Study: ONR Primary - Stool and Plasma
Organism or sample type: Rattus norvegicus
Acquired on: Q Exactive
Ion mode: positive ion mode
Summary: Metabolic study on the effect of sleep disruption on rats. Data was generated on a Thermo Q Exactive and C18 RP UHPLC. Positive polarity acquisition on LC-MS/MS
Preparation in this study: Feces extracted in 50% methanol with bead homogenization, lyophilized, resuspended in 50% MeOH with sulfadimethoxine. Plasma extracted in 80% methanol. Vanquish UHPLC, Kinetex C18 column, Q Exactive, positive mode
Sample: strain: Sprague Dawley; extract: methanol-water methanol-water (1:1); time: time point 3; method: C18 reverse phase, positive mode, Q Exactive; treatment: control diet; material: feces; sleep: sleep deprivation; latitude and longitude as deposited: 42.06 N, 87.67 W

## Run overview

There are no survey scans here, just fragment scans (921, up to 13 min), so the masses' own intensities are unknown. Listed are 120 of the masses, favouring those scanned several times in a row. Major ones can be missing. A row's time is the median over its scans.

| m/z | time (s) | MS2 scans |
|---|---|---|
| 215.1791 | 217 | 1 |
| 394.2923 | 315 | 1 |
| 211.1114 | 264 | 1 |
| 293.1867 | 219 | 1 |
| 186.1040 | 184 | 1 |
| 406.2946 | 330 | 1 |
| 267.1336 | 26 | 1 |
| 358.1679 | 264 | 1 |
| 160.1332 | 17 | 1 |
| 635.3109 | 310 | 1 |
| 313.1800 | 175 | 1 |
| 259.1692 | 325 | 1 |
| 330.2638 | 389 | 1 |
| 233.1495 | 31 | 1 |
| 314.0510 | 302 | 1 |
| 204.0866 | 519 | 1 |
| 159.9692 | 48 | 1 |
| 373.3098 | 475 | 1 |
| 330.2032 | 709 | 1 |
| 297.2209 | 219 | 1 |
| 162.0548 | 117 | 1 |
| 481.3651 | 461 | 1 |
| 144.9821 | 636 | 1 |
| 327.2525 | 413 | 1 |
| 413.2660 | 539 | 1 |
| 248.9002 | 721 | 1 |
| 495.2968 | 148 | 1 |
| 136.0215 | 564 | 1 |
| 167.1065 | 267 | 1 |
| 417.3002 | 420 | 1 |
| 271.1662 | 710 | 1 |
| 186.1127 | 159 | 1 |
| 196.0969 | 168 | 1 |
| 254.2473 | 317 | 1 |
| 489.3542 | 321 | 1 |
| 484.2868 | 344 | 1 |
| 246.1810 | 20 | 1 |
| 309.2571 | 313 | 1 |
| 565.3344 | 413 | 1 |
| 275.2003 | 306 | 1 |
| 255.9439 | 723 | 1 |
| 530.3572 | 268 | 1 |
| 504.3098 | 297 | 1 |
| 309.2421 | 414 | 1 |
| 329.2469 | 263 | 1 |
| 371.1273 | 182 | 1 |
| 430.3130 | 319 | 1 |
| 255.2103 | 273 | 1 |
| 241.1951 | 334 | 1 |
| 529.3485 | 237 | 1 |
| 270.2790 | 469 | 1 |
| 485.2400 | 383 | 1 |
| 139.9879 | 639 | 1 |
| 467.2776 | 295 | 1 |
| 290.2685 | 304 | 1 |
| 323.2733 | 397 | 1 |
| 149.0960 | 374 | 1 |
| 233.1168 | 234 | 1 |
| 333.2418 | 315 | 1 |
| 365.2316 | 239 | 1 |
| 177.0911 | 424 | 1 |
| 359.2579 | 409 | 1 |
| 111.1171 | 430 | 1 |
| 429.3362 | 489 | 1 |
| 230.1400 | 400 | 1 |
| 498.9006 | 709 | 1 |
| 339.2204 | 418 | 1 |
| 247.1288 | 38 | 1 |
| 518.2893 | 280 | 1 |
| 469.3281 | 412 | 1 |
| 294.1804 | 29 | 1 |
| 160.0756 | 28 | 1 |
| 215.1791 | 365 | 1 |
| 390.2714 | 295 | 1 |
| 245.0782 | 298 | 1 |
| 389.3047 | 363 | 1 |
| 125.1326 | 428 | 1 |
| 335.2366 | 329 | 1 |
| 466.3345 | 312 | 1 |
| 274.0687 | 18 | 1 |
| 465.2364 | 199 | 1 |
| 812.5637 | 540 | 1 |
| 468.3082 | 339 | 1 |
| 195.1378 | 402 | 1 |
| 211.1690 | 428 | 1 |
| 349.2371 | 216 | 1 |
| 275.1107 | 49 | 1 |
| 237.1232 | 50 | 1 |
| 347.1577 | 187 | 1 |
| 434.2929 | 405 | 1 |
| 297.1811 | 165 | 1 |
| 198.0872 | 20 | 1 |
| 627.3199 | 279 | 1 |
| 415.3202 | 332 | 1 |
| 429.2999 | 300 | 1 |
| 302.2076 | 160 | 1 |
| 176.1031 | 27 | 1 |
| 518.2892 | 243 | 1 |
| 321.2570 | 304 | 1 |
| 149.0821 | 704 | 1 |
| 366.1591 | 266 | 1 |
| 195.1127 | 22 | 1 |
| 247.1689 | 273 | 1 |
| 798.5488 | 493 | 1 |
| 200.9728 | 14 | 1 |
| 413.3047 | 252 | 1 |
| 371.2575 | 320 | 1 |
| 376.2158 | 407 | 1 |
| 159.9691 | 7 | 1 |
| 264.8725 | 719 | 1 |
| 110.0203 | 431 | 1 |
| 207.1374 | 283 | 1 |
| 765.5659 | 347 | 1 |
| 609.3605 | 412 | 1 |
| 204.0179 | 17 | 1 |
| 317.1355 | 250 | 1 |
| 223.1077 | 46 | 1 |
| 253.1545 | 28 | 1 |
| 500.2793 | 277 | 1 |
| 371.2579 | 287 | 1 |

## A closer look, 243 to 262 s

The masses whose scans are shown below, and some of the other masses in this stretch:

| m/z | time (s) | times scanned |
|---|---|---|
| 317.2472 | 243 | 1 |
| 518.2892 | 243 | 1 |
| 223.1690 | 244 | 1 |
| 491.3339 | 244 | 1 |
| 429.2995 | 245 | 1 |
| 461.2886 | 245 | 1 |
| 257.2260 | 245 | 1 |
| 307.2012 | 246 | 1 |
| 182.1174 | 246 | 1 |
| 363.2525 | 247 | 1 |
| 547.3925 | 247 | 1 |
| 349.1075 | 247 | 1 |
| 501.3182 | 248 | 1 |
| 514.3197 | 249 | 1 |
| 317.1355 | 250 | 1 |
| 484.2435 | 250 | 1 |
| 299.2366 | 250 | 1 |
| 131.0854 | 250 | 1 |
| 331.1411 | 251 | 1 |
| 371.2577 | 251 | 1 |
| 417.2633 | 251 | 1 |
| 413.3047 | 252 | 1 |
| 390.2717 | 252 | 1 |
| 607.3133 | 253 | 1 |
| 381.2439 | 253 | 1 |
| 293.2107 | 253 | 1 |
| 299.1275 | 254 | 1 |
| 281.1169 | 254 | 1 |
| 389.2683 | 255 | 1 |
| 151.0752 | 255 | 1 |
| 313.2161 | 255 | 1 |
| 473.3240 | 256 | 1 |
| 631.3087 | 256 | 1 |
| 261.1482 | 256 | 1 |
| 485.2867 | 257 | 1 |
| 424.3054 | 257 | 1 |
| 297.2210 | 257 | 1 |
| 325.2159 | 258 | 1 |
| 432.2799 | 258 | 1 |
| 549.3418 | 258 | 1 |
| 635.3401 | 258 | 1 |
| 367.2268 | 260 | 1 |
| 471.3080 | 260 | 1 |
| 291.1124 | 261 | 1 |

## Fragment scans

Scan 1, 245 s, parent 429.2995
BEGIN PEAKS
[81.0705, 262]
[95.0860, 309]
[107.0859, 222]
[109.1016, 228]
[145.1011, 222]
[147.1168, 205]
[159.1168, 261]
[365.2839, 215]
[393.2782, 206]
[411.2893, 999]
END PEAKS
Level 3: related to the [M+H-2H2O]+ ion of 3-alpha-7-beta-12-keto, CC(CCC(=O)O)C1CCC2C3C(O)CC4CC(O)CCC4(C)C3CC(=O)C12C, with +C3H6O (+58.0419 Da). (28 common, 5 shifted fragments) Ion formula C27H41O4+. Treat the relationship as a lead only.
Fragment ions:
- 411.2893: C27H39O3+ (loss of H2O)
- 393.2782: C27H37O2+ (loss of 2 H2O)
- 365.2839: C26H37O+ (loss of CH2O2 + H2O)
- 159.1168: C12H15+
- 147.1168: C11H15+
- 145.1011: C11H13+
- 107.0859: C8H11+
- 95.0860: C7H11+

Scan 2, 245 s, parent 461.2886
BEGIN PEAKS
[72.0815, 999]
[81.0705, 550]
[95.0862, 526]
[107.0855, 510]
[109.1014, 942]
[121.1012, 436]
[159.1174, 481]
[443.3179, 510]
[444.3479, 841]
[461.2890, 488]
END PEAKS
Small ions: 159.1174 C12H15+, 121.1012 C9H13+, 109.1014 C8H13+, 107.0855 C8H11+, 95.0862 C7H11+, 81.0705 C6H9+, 72.0815 C4H10N+. No formula scored well. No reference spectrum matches.

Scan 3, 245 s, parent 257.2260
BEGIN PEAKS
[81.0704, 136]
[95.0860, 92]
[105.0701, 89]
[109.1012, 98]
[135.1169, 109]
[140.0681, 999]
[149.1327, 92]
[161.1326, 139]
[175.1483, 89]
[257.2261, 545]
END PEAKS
Ion formula C19H29+; adduct and structure open.

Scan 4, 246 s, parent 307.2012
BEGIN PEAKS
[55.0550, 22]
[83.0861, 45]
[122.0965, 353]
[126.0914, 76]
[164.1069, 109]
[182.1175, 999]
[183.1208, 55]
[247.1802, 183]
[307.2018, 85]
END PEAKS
Ion formula probably C17H27N2O3+.
Fragment ions:
- 307.2018: C17H27N2O3+ (precursor)
- 247.1802: C15H23N2O+ (loss of C2H4O2)
- 182.1175: C10H16NO2+
- 164.1069: C10H14NO+
- 126.0914: C7H12NO+
- 122.0965: C8H12N+
- 83.0861: C6H11+

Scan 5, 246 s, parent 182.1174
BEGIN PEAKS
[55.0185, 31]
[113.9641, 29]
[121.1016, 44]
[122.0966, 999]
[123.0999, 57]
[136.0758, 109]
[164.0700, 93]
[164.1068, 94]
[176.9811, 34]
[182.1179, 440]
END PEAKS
Ion formula C10H16NO2+; adduct and structure open.
Fragment ions:
- 182.1179: C10H16NO2+ (precursor)
- 164.1068: C10H14NO+ (loss of H2O)
- 136.0758: C8H10NO+ (loss of C2H6O)
- 122.0966: C8H12N+ (loss of C2H4O2)
- 121.1016: C9H13+ (loss of CH3NO2)

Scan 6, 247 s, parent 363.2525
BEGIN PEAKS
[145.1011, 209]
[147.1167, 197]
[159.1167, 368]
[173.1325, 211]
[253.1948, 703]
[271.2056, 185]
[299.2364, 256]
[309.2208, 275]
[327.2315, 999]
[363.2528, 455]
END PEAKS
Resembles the [M+H-H2O]+ spectrum of Muricholic acid (CC(CCC(=O)O)C1CCC2C3C(O)C(O)C4CC(O)CCC4(C)C3CCC12C, m/z 391.2843); the precursor differs by -C2H4. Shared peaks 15, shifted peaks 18. That gives C22H35O4+. The link is tentative.
Fragment ions:
- 363.2528: C22H35O4+ (precursor)
- 327.2315: C22H31O2+ (loss of 2 H2O)
- 309.2208: C22H29O+ (loss of 3 H2O)
- 173.1325: C13H17+
- 159.1167: C12H15+
- 147.1167: C11H15+
- 145.1011: C11H13+

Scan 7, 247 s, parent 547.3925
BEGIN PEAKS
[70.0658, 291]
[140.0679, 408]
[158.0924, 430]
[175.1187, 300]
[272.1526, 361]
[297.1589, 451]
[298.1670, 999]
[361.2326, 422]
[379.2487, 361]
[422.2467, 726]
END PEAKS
Small ions: 158.0924 C6H12N3O2+, 70.0658 C4H8N+. Commonly read as 70.0658 (proline immonium), though other structures fit. No formula scored well. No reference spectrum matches.

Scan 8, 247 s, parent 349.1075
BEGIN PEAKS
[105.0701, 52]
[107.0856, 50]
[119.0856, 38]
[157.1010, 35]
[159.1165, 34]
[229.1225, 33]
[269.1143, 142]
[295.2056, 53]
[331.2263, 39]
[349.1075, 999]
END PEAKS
Ion C16H22NaO5S+, likely [M+Na]+ of C16H22O5S; structure open. A better scan would help confirm this.
Fragment ions:
- 349.1075: C16H22NaO5S+ (precursor)
- 269.1143: C15H18NaO3+ (loss of CH4O2S)
- 159.1165: C12H15+
- 157.1010: C12H13+
- 119.0856: C9H11+
- 107.0856: C8H11+
- 105.0701: C8H9+

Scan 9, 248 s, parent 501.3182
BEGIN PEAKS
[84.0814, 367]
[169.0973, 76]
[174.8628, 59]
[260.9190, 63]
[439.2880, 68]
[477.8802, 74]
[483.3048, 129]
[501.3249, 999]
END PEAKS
Small ions: 169.0973 C8H13N2O2+, 84.0814 C5H10N+. Commonly read as 84.0814 (lysine or pipecolate immonium), though other structures fit. No formula scored well. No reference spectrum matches.

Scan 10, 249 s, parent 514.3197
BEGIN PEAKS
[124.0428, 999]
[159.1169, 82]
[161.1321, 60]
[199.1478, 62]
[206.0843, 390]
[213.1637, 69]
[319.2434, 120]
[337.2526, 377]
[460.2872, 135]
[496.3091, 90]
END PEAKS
Tentatively CC(CCC(=O)NCCS(C)(=O)=O)C1CCC2C3C(O)CC4CC(O)CCC4(C)C3CC(O)C12C or a related isomer (C27H47NO6S, [M+H]+). Class: Steroids and steroid derivatives.
Candidates for C27H47NO6S [M+H]+, with the chance of each:
- CC(CCC(=O)NCCS(C)(=O)=O)C1CCC2C3C(O)CC4CC(O)CCC4(C)C3CC(O)C12C, p=0.25
- CC(CCC(=O)NCCS(C)(=O)=O)C1CCC2C3C(O)C(O)C4CC(O)CCC4(C)C3CCC12C (in silico), p=0.06
- not listed, p=0.69
Fragment ions:
- 496.3091: C27H46NO5S+ (loss of H2O)
- 460.2872: C27H42NO3S+ (loss of 3 H2O)
- 337.2526: C24H33O+
- 319.2434: C24H31+
- 213.1637: C16H21+
- 206.0843: C8H16NO3S+
- 199.1478: C15H19+
- 161.1321: C12H17+
- 159.1169: C12H15+
- 124.0428: C3H10NO2S+

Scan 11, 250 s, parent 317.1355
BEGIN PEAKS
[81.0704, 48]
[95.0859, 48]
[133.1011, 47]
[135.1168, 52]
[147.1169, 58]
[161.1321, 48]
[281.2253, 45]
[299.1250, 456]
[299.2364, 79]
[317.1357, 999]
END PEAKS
Ion C16H22NaO5+, likely [M+Na]+ of C16H22O5; structure open.
Fragment ions:
- 317.1357: C16H22NaO5+ (precursor)
- 299.1250: C16H20NaO4+ (loss of H2O)
- 161.1321: C12H17+
- 147.1169: C11H15+
- 135.1168: C10H15+
- 133.1011: C10H13+
- 95.0859: C7H11+
- 81.0704: C6H9+

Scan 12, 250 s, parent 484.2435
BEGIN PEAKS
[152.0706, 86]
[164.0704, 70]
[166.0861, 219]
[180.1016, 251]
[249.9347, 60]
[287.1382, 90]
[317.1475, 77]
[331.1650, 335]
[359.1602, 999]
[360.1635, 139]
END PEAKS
Ion C26H34N3O6+, likely [M+H]+ of C26H33N3O6; structure open. Class: Tetrapyrroles and derivatives.
Fragment ions:
- 359.1602: C19H23N2O5+
- 331.1650: C18H23N2O4+
- 287.1382: C16H19N2O3+
- 180.1016: C10H14NO2+
- 166.0861: C9H12NO2+
- 164.0704: C9H10NO2+
- 152.0706: C8H10NO2+

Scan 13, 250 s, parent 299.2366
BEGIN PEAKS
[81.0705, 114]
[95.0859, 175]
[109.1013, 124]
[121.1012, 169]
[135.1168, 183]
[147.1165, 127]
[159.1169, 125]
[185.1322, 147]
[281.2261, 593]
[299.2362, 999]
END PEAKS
Ion formula C21H31O+; adduct and structure open. Class: Steroids and steroid derivatives.
Fragment ions:
- 299.2362: C21H31O+ (precursor)
- 281.2261: C21H29+ (loss of H2O)
- 185.1322: C14H17+
- 159.1169: C12H15+
- 147.1165: C11H15+
- 135.1168: C10H15+
- 121.1012: C9H13+
- 109.1013: C8H13+
- 95.0859: C7H11+
- 81.0705: C6H9+

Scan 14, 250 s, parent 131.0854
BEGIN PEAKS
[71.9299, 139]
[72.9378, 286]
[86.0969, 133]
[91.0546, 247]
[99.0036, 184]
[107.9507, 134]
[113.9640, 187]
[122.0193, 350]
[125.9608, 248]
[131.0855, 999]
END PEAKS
Small ions: 91.0546 C7H7+. Commonly read as 91.0546 (benzyl or tropylium), though other structures fit. No formula scored well. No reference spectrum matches.

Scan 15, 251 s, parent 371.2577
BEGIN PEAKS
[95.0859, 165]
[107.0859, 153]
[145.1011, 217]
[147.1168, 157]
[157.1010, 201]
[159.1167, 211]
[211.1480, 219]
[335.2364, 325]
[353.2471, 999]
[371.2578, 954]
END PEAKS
Ion formula C24H35O3+; adduct and structure open. Class: Steroids and steroid derivatives.
Fragment ions:
- 371.2578: C24H35O3+ (precursor)
- 353.2471: C24H33O2+ (loss of H2O)
- 335.2364: C24H31O+ (loss of 2 H2O)
- 211.1480: C16H19+
- 159.1167: C12H15+
- 157.1010: C12H13+
- 147.1168: C11H15+
- 145.1011: C11H13+
- 107.0859: C8H11+
- 95.0859: C7H11+

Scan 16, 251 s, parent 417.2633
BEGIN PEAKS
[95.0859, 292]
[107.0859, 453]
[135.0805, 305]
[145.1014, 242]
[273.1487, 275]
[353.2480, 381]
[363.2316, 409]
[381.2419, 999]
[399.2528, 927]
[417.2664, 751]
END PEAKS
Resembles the [M+H-H2O]+ spectrum of Gitoxigenin (CC12CCC(O)CC1CCC1C2CCC2(C)C(C3=CC(=O)OC3)C(O)CC12O, m/z 373.2373); the precursor differs by +C2H4O. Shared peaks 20, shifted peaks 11. That gives C25H37O5+. The scaffold is a hypothesis.
Fragment ions:
- 417.2664: C25H37O5+ (precursor)
- 399.2528: C25H35O4+ (loss of H2O)
- 381.2419: C25H33O3+ (loss of 2 H2O)
- 363.2316: C25H31O2+ (loss of 3 H2O)
- 353.2480: C24H33O2+ (loss of CH2O2 + H2O)
- 145.1014: C11H13+
- 135.0805: C9H11O+
- 107.0859: C8H11+
- 95.0859: C7H11+

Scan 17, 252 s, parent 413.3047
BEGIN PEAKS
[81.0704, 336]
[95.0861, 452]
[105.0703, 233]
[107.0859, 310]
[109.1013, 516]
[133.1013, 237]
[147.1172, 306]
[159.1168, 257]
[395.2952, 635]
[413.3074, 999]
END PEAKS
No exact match. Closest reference: 9-acetyl-17-hydroxy-10,14-dimethyl-20-oxahexacyclo[11.9.0.0<2,10>.0<4,9>.0<14, 19>.0<19,21>]docosane, CC(=O)C12CCCCC1CC1C3CC4OC45CC(O)CCC5(C)C3CCC12C ([M+H-H2O]+ 369.2788), shifted by +44.0262 (+C2H4O). 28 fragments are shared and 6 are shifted. That gives C27H41O3+. The formula is firmer than the structure.
Fragment ions:
- 413.3074: C27H41O3+ (precursor)
- 395.2952: C27H39O2+ (loss of H2O)
- 159.1168: C12H15+
- 147.1172: C11H15+
- 133.1013: C10H13+
- 109.1013: C8H13+
- 107.0859: C8H11+
- 105.0703: C8H9+
- 95.0861: C7H11+
- 81.0704: C6H9+

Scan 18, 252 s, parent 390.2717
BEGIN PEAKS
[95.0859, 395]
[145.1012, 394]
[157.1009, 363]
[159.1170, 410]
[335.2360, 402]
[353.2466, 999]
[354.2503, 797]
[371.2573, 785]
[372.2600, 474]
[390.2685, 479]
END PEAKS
[M+H-2H2O]+ of C24H40O6; probably CC(CCC(=O)O)C1CCC2C3C(O)C(O)C4CC(O)CCC4(C)C3CC(O)C12C or a near isomer. Class: Steroids and steroid derivatives. The selected precursor is its M+1 isotope peak.

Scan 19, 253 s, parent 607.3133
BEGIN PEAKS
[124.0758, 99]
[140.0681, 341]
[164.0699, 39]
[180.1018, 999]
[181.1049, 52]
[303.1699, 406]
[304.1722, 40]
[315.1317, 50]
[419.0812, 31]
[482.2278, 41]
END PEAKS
Ion C33H43N4O7+, likely [M+H]+ of C33H42N4O7; structure open. Class: Tetrapyrroles and derivatives.
Fragment ions:
- 482.2278: C26H32N3O6+
- 303.1699: C17H23N2O3+
- 180.1018: C10H14NO2+
- 124.0758: C7H10NO+

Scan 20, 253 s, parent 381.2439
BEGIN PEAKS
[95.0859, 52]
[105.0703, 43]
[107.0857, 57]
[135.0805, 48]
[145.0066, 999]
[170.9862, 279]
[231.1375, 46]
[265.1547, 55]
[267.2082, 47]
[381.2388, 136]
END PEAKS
Ion formula C25H33O3+; adduct and structure open. A better scan would help confirm this. Much of the strong signal is not assigned to this ion.

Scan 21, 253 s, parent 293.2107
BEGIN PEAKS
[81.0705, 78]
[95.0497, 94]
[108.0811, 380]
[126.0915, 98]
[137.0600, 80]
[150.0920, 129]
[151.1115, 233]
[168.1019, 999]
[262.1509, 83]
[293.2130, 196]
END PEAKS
Ion formula C18H29O3+; adduct and structure open. Much of the strong signal is not assigned to this ion.

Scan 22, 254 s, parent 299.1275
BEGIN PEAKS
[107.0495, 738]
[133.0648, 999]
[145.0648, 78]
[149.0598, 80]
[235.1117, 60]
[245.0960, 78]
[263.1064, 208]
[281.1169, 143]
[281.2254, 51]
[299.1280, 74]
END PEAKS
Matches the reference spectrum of Enterolactone. Formula C18H18O4, ion [M+H]+, structure O=C1OCC(Cc2cccc(O)c2)C1Cc1cccc(O)c1. (Furanoid lignans).
Fragment ions:
- 299.1280: C18H19O4+ (precursor)
- 281.1169: C18H17O3+ (loss of H2O)
- 263.1064: C18H15O2+ (loss of 2 H2O)
- 245.0960: C18H13O+ (loss of 3 H2O)
- 235.1117: C17H15O+ (loss of CH2O2 + H2O)
- 149.0598: C9H9O2+
- 145.0648: C10H9O+
- 133.0648: C9H9O+
- 107.0495: C7H7O+ (piece *Cc1cccc(O)c1)

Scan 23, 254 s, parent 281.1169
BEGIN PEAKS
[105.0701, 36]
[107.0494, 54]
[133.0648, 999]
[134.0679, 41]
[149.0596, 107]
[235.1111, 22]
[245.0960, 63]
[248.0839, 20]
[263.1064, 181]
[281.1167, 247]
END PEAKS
Appears at about the same time as scan 22, and the two masses fit one molecule, C18H18O4, as [M+H]+ there and [M+H-H2O]+ here. The ion is then C18H17O3+.
Fragment ions:
- 281.1167: C18H17O3+ (precursor)
- 263.1064: C18H15O2+ (loss of H2O)
- 245.0960: C18H13O+ (loss of 2 H2O)
- 149.0596: C9H9O2+
- 133.0648: C9H9O+
- 107.0494: C7H7O+

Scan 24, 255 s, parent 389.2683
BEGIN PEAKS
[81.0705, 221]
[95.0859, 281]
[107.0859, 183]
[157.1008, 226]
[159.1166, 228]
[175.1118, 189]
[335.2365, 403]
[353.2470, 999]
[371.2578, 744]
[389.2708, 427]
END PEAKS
Ion C24H37O4+, likely [M+H-2H2O]+ of C24H40O6; structure open. Class: Steroids and steroid derivatives.
Candidates, with the chance of each:
- 3beta,7alpha,12alpha-Trihydroxychol-5-en-24-oic Acid, CC(CCC(=O)O)C1CCC2C3C(O)C=C4CC(O)CCC4(C)C3CC(O)C12C as [M+H-H2O]+, p=0.11
- CC(CCC(=O)O)C1CCC2C3C(O)C(O)C4CC(O)CCC4(C)C3CC(O)C12C as [M+H-2H2O]+, p=0.05
- CC(CCC(=O)O)C1CCC2C3C(=O)C(O)C4CC(O)CCC4(C)C3CCC12C as [M+H-H2O]+, p=0.04
- not listed, p=0.80
Fragment ions:
- 389.2708: C24H37O4+ (precursor)
- 371.2578: C24H35O3+ (loss of H2O)
- 353.2470: C24H33O2+ (loss of 2 H2O)
- 335.2365: C24H31O+ (loss of 3 H2O)
- 175.1118: C12H15O+
- 159.1166: C12H15+
- 157.1008: C12H13+
- 107.0859: C8H11+
- 95.0859: C7H11+
- 81.0705: C6H9+

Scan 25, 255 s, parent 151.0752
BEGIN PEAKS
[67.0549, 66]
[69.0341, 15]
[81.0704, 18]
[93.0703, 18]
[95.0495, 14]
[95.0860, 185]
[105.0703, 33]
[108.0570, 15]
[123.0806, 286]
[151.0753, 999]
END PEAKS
Level 3: related to the [M+H]+ ion of 4-Methylcatechol, Cc1ccc(O)c(O)c1, with +C2H2 (+26.0157 Da). 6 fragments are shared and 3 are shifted. Likely C9H10O2, observed as [M+H]+. Suggests C2H2 more (two carbons and a double bond). The formula is firmer than the structure.
Fragment ions:
- 151.0753: C9H11O2+ (precursor)
- 123.0806: C8H11O+ (loss of CO)
- 105.0703: C8H9+ (loss of CH2O2)
- 95.0860: C7H11+ (loss of C2O2)
- 95.0495: C6H7O+ (loss of C3H4O)
- 93.0703: C7H9+ (loss of C2H2O2)
- 81.0704: C6H9+ (loss of C3H2O2)
- 69.0341: C4H5O+ (loss of C5H6O)
- 67.0549: C5H7+ (loss of C4H4O2)

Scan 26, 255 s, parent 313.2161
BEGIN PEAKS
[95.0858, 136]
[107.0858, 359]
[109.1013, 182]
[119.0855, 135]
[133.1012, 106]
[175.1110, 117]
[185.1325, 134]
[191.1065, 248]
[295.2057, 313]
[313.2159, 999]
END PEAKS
Ion formula C21H29O2+; adduct and structure open.
Candidates, with the chance of each:
- Alfadolone, CC12CC(=O)C3C(CCC4CC(O)CCC43C)C1CCC2C(=O)CO as [M+H-2H2O]+, p=0.11
- dydrogesterone, CC(=O)C1CCC2C3C=CC4=CC(=O)CCC4(C)C3CCC12C as [M+H]+, p=0.07
- not listed, p=0.82
Fragment ions:
- 313.2159: C21H29O2+ (precursor)
- 295.2057: C21H27O+ (loss of H2O)
- 191.1065: C12H15O2+
- 185.1325: C14H17+
- 175.1110: C12H15O+
- 133.1012: C10H13+
- 119.0855: C9H11+
- 109.1013: C8H13+
- 107.0858: C8H11+
- 95.0858: C7H11+

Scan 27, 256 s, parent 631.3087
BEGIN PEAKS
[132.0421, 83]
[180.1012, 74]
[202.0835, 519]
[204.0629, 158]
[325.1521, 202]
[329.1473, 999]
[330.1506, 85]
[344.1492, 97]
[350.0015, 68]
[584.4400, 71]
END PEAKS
Ion formula probably C33H44N4NaO7+.
Candidates for C33H44N4O7 [M+Na]+, with the chance of each:
- CCC1=C(C)C(Cc2[nH]c(Cc3[nH]c(CC4NC(=O)C(C)=C4CCO)c(C)c3CCC(=O)O)c(CCC(=O)O)c2C)NC1=O, p=0.25
- not listed, p=0.75
Fragment ions:
- 344.1492: C19H22NO5+
- 329.1473: C16H22N2NaO4+
- 204.0629: C9H11NNaO3+
- 202.0835: C10H13NNaO2+
- 180.1012: C10H14NO2+
- 132.0421: C6H7NNaO+

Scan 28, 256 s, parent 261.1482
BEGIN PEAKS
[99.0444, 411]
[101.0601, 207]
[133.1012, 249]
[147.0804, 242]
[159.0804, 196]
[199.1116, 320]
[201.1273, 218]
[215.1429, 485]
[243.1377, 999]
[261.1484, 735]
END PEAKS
Ion C16H21O3+, likely [M+H]+ of C16H20O3; structure open.
Candidates, with the chance of each:
- CC(O)C=CC1C=CC(=O)C1=CCCCCCC(=O)O as [M+H-H2O]+, p=0.05
- CC=CCC1C=CC(=O)C1=CCC1CCCC(=O)O1 as [M+H]+, p=0.05
- not listed, p=0.90
Fragment ions:
- 261.1484: C16H21O3+ (precursor)
- 243.1377: C16H19O2+ (loss of H2O)
- 215.1429: C15H19O+ (loss of CH2O2)
- 201.1273: C14H17O+ (loss of C2H4O2)
- 199.1116: C14H15O+ (loss of C2H6O2)
- 159.0804: C11H11O+
- 147.0804: C10H11O+
- 133.1012: C10H13+
- 101.0601: C5H9O2+
- 99.0444: C5H7O2+

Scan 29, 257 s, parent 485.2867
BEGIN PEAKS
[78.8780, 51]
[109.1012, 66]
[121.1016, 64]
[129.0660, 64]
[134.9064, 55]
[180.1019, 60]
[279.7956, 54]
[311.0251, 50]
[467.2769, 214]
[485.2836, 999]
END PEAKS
Mass differences fit H2O to 467.2769. Small ions: 129.0660 C5H9N2O2+, 121.1016 C9H13+, 109.1012 C8H13+. Formula candidates: C24H41N2O8+ 0.21; C25H37N6O4+ 0.11. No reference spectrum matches.

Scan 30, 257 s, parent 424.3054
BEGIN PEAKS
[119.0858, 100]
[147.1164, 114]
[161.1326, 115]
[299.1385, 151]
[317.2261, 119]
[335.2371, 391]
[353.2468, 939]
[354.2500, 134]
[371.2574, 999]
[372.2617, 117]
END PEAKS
[M+NH4]+ of C24H38O5; probably 3-Dehydrocholic acid, CC(CCC(=O)O)C1CCC2C3C(O)CC4CC(=O)CCC4(C)C3CC(O)C12C or a near isomer. Class: Steroids and steroid derivatives.
Candidates for C24H38O5 [M+NH4]+, with the chance of each:
- 3-Dehydrocholic acid, CC(CCC(=O)O)C1CCC2C3C(O)CC4CC(=O)CCC4(C)C3CC(O)C12C, p=0.38
- not listed, p=0.62
Fragment ions:
- 371.2574: C24H35O3+ (loss of 2 H2O + NH3)
- 353.2468: C24H33O2+
- 335.2371: C24H31O+
- 161.1326: C12H17+
- 147.1164: C11H15+
- 119.0858: C9H11+

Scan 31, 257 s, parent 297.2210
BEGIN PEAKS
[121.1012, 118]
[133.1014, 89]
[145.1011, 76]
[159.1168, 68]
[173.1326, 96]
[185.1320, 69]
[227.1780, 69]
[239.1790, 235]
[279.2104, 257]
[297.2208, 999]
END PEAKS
Ion formula C21H29O+; adduct and structure open.
Fragment ions:
- 297.2208: C21H29O+ (precursor)
- 279.2104: C21H27+ (loss of H2O)
- 239.1790: C18H23+ (loss of C3H6O)
- 185.1320: C14H17+
- 173.1326: C13H17+
- 159.1168: C12H15+
- 145.1011: C11H13+
- 133.1014: C10H13+
- 121.1012: C9H13+

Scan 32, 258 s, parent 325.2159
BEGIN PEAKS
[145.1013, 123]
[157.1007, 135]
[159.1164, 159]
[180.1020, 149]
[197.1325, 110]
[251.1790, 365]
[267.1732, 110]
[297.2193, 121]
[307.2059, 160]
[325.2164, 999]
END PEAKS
Ion formula C22H29O2+; adduct and structure open.
Fragment ions:
- 325.2164: C22H29O2+ (precursor)
- 307.2059: C22H27O+ (loss of H2O)
- 251.1790: C19H23+ (loss of C3H6O2)
- 197.1325: C15H17+
- 159.1164: C12H15+
- 157.1007: C12H13+
- 145.1013: C11H13+

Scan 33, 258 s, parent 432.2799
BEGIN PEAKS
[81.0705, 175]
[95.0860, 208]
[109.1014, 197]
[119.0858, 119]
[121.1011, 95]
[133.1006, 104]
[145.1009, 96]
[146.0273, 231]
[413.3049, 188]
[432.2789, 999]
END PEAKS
Ion formula probably C24H40NaO5+. The selected precursor is its M+1 isotope peak.

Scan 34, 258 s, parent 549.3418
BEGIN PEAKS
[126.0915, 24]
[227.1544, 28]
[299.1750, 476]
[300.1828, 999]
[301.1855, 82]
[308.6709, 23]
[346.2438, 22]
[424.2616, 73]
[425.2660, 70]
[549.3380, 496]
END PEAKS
Ion C32H45N4O4+, likely [M+H]+ of C32H44N4O4; structure open. Class: Tetrapyrroles and derivatives. A better scan would help confirm this.
Fragment ions:
- 549.3380: C32H45N4O4+ (precursor)
- 300.1828: C18H24N2O2+•
- 299.1750: C18H23N2O2+

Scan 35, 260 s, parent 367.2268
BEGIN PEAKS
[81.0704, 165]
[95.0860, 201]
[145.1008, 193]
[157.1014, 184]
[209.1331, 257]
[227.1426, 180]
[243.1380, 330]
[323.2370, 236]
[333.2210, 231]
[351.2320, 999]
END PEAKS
Ion formula probably C24H31O3+.
Fragment ions:
- 323.2370: C23H31O+ (loss of CO2)
- 243.1380: C16H19O2+
- 227.1426: C16H19O+
- 209.1331: C16H17+
- 157.1014: C12H13+
- 145.1008: C11H13+
- 95.0860: C7H11+
- 81.0704: C6H9+

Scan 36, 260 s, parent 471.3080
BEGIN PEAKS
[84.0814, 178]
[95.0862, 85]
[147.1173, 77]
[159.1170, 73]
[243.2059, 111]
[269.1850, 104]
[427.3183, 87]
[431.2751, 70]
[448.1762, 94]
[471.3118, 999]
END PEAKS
Mass differences fit CO2 to 427.3183. Small ions: 159.1170 C12H15+, 147.1173 C11H15+, 95.0862 C7H11+, 84.0814 C5H10N+. Commonly read as 84.0814 (lysine or pipecolate immonium), though other structures fit. No formula scored well. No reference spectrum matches.

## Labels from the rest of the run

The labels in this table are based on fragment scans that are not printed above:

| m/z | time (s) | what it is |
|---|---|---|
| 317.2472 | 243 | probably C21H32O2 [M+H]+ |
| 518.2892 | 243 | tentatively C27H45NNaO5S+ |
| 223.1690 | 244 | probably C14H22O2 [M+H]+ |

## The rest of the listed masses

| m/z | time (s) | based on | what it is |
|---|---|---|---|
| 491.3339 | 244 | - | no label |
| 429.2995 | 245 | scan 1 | C27H41O4+ |
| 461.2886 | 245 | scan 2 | no label |
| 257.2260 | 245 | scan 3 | probably C19H29+ |
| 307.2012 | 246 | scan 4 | tentatively C17H27N2O3+ |
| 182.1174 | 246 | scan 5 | C10H16NO2+ |
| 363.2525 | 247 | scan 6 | C22H35O4+ |
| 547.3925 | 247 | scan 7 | no label |
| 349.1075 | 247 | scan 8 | probably C16H22O5S [M+Na]+ |
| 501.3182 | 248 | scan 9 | no label |
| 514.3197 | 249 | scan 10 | tentatively CC(CCC(=O)NCCS(C)(=O)=O)C1CCC2C3C(O)CC4CC(O)CCC4(C)C3CC(O)C12C or an isomer, C27H47NO6S [M+H]+ |
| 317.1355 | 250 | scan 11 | probably C16H22O5 [M+Na]+ |
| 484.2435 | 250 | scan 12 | probably C26H33N3O6 [M+H]+ |
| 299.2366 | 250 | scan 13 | C21H31O+ |
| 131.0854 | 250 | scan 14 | no label |
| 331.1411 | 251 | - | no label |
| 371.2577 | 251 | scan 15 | C24H35O3+ |
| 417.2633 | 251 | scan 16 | C25H37O5+ |
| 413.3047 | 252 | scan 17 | C27H41O3+ |
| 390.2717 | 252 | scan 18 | perhaps an isotope peak of C24H37O4+ |
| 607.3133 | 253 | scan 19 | probably C33H42N4O7 [M+H]+ |
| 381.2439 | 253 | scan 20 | probably C25H33O3+ (the spectrum may be mixed) |
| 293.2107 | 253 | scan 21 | probably C18H29O3+ (the spectrum may be mixed) |
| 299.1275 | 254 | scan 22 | putatively Enterolactone, C18H18O4 [M+H]+ |
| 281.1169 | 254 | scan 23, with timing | probably [M+H-H2O]+ of the molecule that gives 299.1275 (putatively Enterolactone) |
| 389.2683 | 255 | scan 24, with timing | probably [M+H-H2O]+ of the molecule that gives 424.3054 (likely 3-Dehydrocholic acid or an isomer) |
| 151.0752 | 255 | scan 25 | probably C9H10O2 [M+H]+ |
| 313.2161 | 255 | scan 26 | C21H29O2+ |
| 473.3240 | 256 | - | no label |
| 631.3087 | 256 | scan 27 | tentatively C33H44N4NaO7+ |
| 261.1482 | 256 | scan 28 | probably C16H20O3 [M+H]+ |
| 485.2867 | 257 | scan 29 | no label |
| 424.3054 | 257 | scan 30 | likely 3-Dehydrocholic acid or an isomer, C24H38O5 [M+NH4]+ |
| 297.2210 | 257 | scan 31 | C21H29O+ |
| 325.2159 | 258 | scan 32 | C22H29O2+ |
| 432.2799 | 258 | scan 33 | perhaps an isotope peak of C24H40NaO5+ |
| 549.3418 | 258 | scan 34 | probably C32H44N4O4 [M+H]+ |
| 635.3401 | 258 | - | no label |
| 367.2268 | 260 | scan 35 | tentatively C24H31O3+ |
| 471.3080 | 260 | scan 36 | no label |
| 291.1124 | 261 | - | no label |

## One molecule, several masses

- At 254 s, 2 masses probably come from one molecule, putatively Enterolactone (C18H18O4): 299.1275 [M+H]+ and 281.1169 [M+H-H2O]+.
- At 257 s, 2 masses probably come from one molecule, likely 3-Dehydrocholic acid or an isomer (C24H38O5): 424.3054 [M+NH4]+ and 389.2683 [M+H-H2O]+.